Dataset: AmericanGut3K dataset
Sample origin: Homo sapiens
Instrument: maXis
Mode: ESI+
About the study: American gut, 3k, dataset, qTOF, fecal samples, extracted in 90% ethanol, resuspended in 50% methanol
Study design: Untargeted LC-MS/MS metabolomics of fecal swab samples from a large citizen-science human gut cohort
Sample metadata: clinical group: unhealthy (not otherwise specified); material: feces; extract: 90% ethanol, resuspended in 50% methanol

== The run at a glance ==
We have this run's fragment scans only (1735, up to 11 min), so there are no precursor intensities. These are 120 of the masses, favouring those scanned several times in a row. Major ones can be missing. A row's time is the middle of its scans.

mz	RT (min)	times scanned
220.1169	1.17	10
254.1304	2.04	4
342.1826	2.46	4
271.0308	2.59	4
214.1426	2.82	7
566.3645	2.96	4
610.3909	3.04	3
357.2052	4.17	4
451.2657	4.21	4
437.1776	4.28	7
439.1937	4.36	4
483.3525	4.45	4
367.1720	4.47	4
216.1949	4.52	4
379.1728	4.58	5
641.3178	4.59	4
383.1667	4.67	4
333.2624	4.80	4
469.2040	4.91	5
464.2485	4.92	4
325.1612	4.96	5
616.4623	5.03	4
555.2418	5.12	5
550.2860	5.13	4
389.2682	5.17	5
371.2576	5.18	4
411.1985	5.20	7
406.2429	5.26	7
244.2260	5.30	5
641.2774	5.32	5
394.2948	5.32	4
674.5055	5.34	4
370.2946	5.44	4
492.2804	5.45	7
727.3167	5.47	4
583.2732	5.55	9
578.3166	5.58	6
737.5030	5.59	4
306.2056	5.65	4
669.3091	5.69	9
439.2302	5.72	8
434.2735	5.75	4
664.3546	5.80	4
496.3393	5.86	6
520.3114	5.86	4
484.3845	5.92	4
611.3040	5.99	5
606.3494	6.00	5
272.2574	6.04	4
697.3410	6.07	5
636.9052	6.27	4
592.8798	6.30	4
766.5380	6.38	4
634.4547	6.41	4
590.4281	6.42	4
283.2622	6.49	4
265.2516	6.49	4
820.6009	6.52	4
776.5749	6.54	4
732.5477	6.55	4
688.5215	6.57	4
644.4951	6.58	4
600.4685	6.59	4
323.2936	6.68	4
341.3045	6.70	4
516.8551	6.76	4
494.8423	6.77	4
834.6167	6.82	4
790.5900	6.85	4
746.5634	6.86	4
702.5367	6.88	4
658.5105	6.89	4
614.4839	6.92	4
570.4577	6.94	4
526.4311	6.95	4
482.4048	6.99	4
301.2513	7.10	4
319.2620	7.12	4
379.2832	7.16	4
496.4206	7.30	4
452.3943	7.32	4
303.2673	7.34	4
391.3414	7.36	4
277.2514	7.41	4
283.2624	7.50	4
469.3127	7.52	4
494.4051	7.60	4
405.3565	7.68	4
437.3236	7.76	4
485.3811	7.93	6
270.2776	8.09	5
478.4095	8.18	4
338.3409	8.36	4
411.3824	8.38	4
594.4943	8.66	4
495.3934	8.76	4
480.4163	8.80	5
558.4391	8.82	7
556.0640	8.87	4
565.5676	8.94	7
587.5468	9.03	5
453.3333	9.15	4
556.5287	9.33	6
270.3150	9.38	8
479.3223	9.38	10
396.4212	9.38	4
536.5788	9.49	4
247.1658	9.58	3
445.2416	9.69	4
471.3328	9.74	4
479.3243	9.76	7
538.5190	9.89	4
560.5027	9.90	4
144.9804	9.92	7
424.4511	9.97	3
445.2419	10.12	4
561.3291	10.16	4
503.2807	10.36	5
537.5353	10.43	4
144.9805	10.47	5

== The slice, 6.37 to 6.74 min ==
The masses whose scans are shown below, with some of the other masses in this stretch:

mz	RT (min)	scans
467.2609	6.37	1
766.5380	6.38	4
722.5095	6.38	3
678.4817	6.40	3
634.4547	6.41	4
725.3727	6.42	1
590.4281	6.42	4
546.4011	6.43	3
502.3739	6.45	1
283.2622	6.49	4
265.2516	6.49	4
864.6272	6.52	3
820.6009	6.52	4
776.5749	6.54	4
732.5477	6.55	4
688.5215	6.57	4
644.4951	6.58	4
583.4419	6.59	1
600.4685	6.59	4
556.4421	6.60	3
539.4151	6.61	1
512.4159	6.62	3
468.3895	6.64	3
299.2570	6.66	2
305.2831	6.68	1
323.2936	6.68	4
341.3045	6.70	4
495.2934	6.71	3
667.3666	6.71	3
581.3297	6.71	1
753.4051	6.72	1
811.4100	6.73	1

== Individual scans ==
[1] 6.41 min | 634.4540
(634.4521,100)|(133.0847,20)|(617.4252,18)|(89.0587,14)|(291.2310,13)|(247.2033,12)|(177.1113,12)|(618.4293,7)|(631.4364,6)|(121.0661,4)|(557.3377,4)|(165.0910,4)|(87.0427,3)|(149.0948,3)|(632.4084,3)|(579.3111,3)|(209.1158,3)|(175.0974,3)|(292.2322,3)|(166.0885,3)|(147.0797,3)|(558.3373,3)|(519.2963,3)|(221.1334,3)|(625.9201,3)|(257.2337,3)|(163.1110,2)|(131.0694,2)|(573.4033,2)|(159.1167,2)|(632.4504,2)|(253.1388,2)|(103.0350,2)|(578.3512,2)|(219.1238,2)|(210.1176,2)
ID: Nonoxynol-9, CCCCCCCCCc1ccc(OCCOCCOCCOCCOCCOCCOCCOCCOCCO)cc1 or a close isomer (C33H60O10, [M+NH4]+). (p = 0.95).
Assigned peaks:
634.4521 = C33H64NO10+ (precursor)
617.4252 = C33H61O10+ loss of NH3
291.2310 = C19H31O2+
221.1334 = C17H17+
209.1158 = C12H17O3+
165.0910 = C10H13O2+
163.1110 = C11H15O+
159.1167 = C12H15+
149.0948 = C10H13O+
147.0797 = C10H11O+
133.0847 = C6H13O3+
131.0694 = C6H11O3+
89.0587 = C4H9O2+
Chance of each structure for C33H60O10 [M+NH4]+:
Nonoxynol-9, CCCCCCCCCc1ccc(OCCOCCOCCOCCOCCOCCOCCOCCOCCO)cc1: 28%
CCCCCCC(C)(C)c1ccc(OCCOCCOCCOCCOCCOCCOCCOCCOCCO)cc1: 7%
CCC(C)CC(C)(CC)c1ccc(OCCOCCOCCOCCOCCOCCOCCOCCOCCO)cc1: 3%
something else: 62%

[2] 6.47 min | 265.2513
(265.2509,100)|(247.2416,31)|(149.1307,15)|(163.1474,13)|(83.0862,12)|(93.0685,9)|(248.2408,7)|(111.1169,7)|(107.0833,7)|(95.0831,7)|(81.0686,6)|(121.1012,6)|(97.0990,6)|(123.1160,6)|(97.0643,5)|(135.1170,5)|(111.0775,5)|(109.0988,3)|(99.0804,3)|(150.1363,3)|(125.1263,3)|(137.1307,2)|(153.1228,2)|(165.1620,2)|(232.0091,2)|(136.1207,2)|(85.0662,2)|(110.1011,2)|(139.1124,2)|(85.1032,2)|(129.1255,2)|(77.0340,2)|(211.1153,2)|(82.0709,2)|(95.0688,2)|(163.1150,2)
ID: The ion is C18H33O+. (p = 0.93).
Assigned peaks:
265.2509 = C18H33O+ (precursor)
247.2416 = C18H31+ loss of H2O
163.1474 = C12H19+
139.1124 = C9H15O+
135.1170 = C10H15+
123.1160 = C9H15+
121.1012 = C9H13+
111.1169 = C8H15+
99.0804 = C6H11O+
97.0643 = C6H9O+
83.0862 = C6H11+

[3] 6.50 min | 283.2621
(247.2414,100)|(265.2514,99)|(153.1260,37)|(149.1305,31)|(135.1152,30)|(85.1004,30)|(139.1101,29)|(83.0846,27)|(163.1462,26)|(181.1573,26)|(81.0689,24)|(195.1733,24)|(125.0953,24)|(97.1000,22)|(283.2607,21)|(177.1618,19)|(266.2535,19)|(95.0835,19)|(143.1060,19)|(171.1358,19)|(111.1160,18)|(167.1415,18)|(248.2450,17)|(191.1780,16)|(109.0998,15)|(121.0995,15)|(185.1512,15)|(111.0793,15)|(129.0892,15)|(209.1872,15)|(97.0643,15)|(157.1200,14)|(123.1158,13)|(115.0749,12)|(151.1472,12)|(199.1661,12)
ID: The ion is C18H35O2+. (p = 1.00).
Assigned peaks:
283.2607 = C18H35O2+ (precursor)
265.2514 = C18H33O+ loss of H2O
247.2414 = C18H31+ loss of 2 H2O
195.1733 = C13H23O+ loss of C5H12O
181.1573 = C12H21O+
153.1260 = C10H17O+
151.1472 = C11H19+
143.1060 = C8H15O2+
125.0953 = C8H13O+
123.1158 = C9H15+
115.0749 = C6H11O2+
111.1160 = C8H15+
111.0793 = C7H11O+
97.1000 = C7H13+
97.0643 = C6H9O+
85.1004 = C6H13+
83.0846 = C6H11+
81.0689 = C6H9+

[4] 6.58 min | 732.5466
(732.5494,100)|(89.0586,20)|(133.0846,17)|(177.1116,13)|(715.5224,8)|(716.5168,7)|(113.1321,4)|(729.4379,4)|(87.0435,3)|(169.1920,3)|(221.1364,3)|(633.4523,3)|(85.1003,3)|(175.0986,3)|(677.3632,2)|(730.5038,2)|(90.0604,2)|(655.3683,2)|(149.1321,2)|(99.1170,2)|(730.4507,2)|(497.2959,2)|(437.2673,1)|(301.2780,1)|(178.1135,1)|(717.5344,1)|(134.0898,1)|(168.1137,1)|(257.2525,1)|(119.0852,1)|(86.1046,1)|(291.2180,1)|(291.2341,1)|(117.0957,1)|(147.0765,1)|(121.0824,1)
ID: The ion is C36H78NO13+. (p = 0.97). Likely class: Organooxygen compounds.
Assigned peaks:
732.5494 = C36H78NO13+ (precursor)
716.5168 = C35H74NO13+ loss of CH4
715.5224 = C36H75O13+ loss of NH3
633.4523 = C34H65O10+
175.0986 = C11H13NO+•
149.1321 = C11H17+
133.0846 = C6H13O3+
119.0852 = C9H11+
113.1321 = C8H17+
99.1170 = C7H15+
89.0586 = C4H9O2+
87.0435 = C4H7O2+
85.1003 = C6H13+

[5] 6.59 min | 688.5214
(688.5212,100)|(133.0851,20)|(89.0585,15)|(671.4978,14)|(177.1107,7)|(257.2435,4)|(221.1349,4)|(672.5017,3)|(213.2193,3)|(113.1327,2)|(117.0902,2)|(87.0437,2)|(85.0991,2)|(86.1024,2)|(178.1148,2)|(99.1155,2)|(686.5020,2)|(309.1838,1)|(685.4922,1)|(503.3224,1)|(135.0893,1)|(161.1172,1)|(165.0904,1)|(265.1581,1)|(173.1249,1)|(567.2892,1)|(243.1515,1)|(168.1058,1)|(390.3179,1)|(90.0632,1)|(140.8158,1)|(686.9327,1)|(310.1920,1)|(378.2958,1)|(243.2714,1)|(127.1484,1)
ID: The ion is C34H74NO12+. A better scan would help confirm this.

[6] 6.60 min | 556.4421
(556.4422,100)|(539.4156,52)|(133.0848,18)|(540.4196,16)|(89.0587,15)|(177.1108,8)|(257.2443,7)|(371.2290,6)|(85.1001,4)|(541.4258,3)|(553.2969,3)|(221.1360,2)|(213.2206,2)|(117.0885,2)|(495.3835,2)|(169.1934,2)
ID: Tentatively Octaethylene glycol monododecyl ether, CCCCCCCCCCCCOCCOCCOCCOCCOCCOCCOCCOCCO or a related isomer (C28H58O9, [M+NH4]+). (p = 0.64). Likely class: Organooxygen compounds.
Assigned peaks:
556.4422 = C28H62NO9+ (precursor)
539.4156 = C28H59O9+ loss of NH3
371.2290 = C16H35O9+
213.2206 = C14H29O+
133.0848 = C6H13O3+
89.0587 = C4H9O2+
85.1001 = C6H13+

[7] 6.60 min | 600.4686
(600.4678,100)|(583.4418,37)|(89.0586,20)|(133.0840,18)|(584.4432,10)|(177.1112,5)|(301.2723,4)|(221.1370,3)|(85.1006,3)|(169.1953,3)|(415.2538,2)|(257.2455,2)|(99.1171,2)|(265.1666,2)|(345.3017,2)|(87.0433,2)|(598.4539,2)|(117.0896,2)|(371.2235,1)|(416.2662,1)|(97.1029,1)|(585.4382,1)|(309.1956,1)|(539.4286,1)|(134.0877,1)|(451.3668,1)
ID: Tentatively Polidocanol, CCCCCCCCCCCCOCCOCCOCCOCCOCCOCCOCCOCCOCCO or a related isomer (C30H62O10, [M+NH4]+). (p = 0.55). Likely class: Organooxygen compounds.
Assigned peaks:
600.4678 = C30H66NO10+ (precursor)
583.4418 = C30H63O10+ loss of NH3
415.2538 = C18H39O10+
301.2723 = C18H37O3+
257.2455 = C16H33O2+
221.1370 = C10H21O5+
169.1953 = C12H25+
99.1171 = C7H15+
89.0586 = C4H9O2+
87.0433 = C4H7O2+
85.1006 = C6H13+

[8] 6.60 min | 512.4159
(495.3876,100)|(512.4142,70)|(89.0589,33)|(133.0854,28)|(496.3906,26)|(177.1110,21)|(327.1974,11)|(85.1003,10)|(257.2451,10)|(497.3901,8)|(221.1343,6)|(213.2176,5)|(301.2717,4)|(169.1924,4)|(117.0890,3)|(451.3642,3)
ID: Tentatively Dodecylheptaglycol, CCCCCCCCCCCCOCCOCCOCCOCCOCCOCCOCCO or a related isomer (C26H54O8, [M+NH4]+). (p = 0.69). Likely class: Organooxygen compounds.
Assigned peaks:
512.4142 = C26H58NO8+ (precursor)
495.3876 = C26H55O8+ loss of NH3
133.0854 = C6H13O3+
89.0589 = C4H9O2+
85.1003 = C6H13+

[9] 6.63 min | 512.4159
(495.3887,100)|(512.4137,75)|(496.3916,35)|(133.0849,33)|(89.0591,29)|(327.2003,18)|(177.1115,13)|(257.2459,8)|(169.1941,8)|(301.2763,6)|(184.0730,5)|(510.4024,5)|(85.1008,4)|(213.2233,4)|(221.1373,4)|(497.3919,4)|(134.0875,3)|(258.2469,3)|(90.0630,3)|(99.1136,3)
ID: Tentatively Dodecylheptaglycol, CCCCCCCCCCCCOCCOCCOCCOCCOCCOCCOCCO or a related isomer (C26H54O8, [M+NH4]+). (p = 0.69). Likely class: Organooxygen compounds.
Assigned peaks:
512.4137 = C26H58NO8+ (precursor)
495.3887 = C26H55O8+ loss of NH3
327.2003 = C14H31O8+
257.2459 = C16H33O2+
169.1941 = C12H25+
133.0849 = C6H13O3+
89.0591 = C4H9O2+
85.1008 = C6H13+

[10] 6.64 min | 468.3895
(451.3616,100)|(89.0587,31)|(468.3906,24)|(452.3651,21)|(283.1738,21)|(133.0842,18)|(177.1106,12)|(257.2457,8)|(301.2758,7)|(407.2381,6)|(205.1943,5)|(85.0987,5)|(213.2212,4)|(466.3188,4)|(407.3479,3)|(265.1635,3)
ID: Tentatively Hexaethylene glycol monododecyl ether, CCCCCCCCCCCCOCCOCCOCCOCCOCCOCCO or a related isomer (C24H50O7, [M+NH4]+). (p = 0.68).
Assigned peaks:
468.3906 = C24H54NO7+ (precursor)
451.3616 = C24H51O7+ loss of NH3
283.1738 = C12H27O7+
257.2457 = C16H33O2+
205.1943 = C15H25+

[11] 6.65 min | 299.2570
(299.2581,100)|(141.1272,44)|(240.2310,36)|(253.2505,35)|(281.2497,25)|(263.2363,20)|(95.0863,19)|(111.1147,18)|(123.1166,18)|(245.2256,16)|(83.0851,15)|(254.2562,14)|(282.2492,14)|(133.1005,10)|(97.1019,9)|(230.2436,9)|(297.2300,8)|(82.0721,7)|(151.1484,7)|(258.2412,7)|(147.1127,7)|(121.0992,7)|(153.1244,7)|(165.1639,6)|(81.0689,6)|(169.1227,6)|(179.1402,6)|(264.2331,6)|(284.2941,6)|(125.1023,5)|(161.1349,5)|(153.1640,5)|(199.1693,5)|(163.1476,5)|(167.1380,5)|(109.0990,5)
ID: The ion is C18H35O3+. (p = 0.99). Likely class: Fatty Acyls.
Assigned peaks:
299.2581 = C18H35O3+ (precursor)
263.2363 = C18H31O+ loss of 2 H2O
253.2505 = C17H33O+ loss of CH2O2
245.2256 = C18H29+ loss of 3 H2O
199.1693 = C12H23O2+
169.1227 = C10H17O2+
165.1639 = C12H21+
163.1476 = C12H19+
153.1640 = C11H21+
151.1484 = C11H19+
141.1272 = C9H17O+
133.1005 = C10H13+
123.1166 = C9H15+
97.1019 = C7H13+
95.0863 = C7H11+
83.0851 = C6H11+
81.0689 = C6H9+

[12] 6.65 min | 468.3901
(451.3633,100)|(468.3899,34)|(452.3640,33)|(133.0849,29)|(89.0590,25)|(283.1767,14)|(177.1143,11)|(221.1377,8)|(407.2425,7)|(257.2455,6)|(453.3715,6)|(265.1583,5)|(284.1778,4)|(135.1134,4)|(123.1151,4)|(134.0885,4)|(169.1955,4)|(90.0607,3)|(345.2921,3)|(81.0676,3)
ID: C24H54NO7+; most likely C24H50O7 as [M+NH4]+. No structure assigned. A better scan would help confirm this. (p = 0.70).
Assigned peaks:
468.3899 = C24H54NO7+ (precursor)
451.3633 = C24H51O7+ loss of NH3
257.2455 = C16H33O2+
Chance of each structure for C24H50O7 [M+NH4]+:
Hexaethylene glycol monododecyl ether, CCCCCCCCCCCCOCCOCCOCCOCCOCCOCCO: 27%
something else: 73%

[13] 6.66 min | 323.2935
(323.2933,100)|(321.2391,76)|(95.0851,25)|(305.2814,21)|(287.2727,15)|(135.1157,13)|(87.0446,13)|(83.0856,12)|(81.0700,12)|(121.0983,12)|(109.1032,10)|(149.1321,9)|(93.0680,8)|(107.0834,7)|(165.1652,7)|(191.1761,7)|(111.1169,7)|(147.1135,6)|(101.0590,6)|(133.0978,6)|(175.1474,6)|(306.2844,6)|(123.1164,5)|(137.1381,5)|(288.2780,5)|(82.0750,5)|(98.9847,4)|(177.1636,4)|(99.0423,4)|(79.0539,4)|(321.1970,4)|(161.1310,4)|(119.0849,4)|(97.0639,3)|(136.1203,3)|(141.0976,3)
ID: The ion is C21H39O2+. (p = 0.99).
Assigned peaks:
323.2933 = C21H39O2+ (precursor)
305.2814 = C21H37O+ loss of H2O
287.2727 = C21H35+ loss of 2 H2O
177.1636 = C13H21+
175.1474 = C13H19+
149.1321 = C11H17+
135.1157 = C10H15+
123.1164 = C9H15+
119.0849 = C9H11+
111.1169 = C8H15+
101.0590 = C5H9O2+
97.0639 = C6H9O+
95.0851 = C7H11+
87.0446 = C4H7O2+
83.0856 = C6H11+
81.0700 = C6H9+
79.0539 = C6H7+

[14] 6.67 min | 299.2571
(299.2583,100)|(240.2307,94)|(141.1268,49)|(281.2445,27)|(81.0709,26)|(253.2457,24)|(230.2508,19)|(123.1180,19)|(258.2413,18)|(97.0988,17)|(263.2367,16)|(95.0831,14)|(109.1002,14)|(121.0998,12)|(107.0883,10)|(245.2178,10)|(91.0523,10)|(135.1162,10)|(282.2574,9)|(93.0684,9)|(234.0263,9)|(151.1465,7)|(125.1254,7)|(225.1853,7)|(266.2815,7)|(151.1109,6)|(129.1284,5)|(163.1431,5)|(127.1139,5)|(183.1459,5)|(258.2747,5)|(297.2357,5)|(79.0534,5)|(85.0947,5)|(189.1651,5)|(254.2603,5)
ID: The ion is C18H35O3+. A better scan would help confirm this.

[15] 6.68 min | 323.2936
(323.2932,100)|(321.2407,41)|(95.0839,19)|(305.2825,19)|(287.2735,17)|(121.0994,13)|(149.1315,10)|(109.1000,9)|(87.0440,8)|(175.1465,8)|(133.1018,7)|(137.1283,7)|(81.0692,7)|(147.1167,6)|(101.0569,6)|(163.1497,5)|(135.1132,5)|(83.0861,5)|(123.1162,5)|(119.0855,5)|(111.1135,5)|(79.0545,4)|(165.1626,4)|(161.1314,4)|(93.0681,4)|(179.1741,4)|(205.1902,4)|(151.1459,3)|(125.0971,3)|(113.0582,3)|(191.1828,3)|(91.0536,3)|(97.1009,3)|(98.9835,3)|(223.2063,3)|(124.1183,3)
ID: The ion is C21H39O2+.

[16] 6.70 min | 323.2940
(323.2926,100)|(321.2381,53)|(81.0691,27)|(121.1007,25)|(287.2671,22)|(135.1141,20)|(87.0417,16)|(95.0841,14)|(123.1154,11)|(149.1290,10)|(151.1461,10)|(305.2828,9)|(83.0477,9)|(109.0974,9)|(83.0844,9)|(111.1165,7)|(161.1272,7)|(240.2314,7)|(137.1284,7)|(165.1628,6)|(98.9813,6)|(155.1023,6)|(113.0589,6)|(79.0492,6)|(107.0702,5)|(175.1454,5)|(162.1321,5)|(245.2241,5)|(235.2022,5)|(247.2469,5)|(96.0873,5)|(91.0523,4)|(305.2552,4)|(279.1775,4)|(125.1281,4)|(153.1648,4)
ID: The ion is C21H39O2+.

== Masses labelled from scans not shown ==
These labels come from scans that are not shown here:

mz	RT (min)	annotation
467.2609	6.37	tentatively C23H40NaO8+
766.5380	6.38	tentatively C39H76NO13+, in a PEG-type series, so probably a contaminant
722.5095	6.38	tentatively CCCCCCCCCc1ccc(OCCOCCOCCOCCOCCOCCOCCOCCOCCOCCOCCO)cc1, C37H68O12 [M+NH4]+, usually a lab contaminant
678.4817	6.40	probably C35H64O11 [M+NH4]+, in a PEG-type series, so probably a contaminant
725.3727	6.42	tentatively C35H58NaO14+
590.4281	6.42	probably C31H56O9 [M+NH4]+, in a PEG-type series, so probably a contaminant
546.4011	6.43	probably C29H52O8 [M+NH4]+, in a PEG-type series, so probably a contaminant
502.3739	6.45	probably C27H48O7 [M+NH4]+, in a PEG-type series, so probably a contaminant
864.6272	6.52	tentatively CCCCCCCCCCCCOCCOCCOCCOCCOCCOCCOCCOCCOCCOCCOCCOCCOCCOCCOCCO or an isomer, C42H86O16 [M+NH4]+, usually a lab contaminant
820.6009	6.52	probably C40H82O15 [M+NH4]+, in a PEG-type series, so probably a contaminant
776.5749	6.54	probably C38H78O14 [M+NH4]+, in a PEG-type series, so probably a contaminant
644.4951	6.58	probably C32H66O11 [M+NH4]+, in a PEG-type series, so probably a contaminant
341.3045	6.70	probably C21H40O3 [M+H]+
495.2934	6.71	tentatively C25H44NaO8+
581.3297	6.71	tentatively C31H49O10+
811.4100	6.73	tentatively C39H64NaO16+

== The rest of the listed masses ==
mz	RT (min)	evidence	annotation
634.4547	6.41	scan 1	Nonoxynol-9 or an isomer, C33H60O10 [M+NH4]+, usually a lab contaminant
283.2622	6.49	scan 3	C18H35O2+
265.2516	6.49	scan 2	C18H33O+
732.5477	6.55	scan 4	C36H78NO13+, in a PEG-type series, so probably a contaminant
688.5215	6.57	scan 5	probably C34H74NO12+, in a PEG-type series, so probably a contaminant
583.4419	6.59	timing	probably [M+H]+ of the molecule that gives 600.4685 (tentatively Polidocanol or an isomer), usually a lab contaminant
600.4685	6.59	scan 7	tentatively Polidocanol or an isomer, C30H62O10 [M+NH4]+, usually a lab contaminant
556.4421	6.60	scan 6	tentatively Octaethylene glycol monododecyl ether or an isomer, C28H58O9 [M+NH4]+, usually a lab contaminant
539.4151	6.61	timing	probably [M+H]+ of the molecule that gives 556.4421 (tentatively Octaethylene glycol monododecyl ether or an isomer), usually a lab contaminant
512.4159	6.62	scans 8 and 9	tentatively Dodecylheptaglycol or an isomer, C26H54O8 [M+NH4]+, usually a lab contaminant
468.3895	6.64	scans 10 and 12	tentatively Hexaethylene glycol monododecyl ether or an isomer, C24H50O7 [M+NH4]+, usually a lab contaminant
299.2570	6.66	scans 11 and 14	C18H35O3+
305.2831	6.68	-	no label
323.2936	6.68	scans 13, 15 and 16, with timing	probably [M+H-H2O]+ of the molecule that gives 341.3045 (C21H40O3)
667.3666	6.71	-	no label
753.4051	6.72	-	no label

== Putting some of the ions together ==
- At 6.59 min, 2 masses probably come from one molecule, tentatively Polidocanol or an isomer (C30H62O10), usually a lab contaminant: 600.4685 [M+NH4]+ and 583.4419 [M+H]+.
- At 6.60 min, 2 masses probably come from one molecule, tentatively Octaethylene glycol monododecyl ether or an isomer (C28H58O9), usually a lab contaminant: 556.4421 [M+NH4]+ and 539.4151 [M+H]+.
- At 6.70 min, 2 masses probably come from one molecule, C21H40O3: 341.3045 [M+H]+ and 323.2936 [M+H-H2O]+.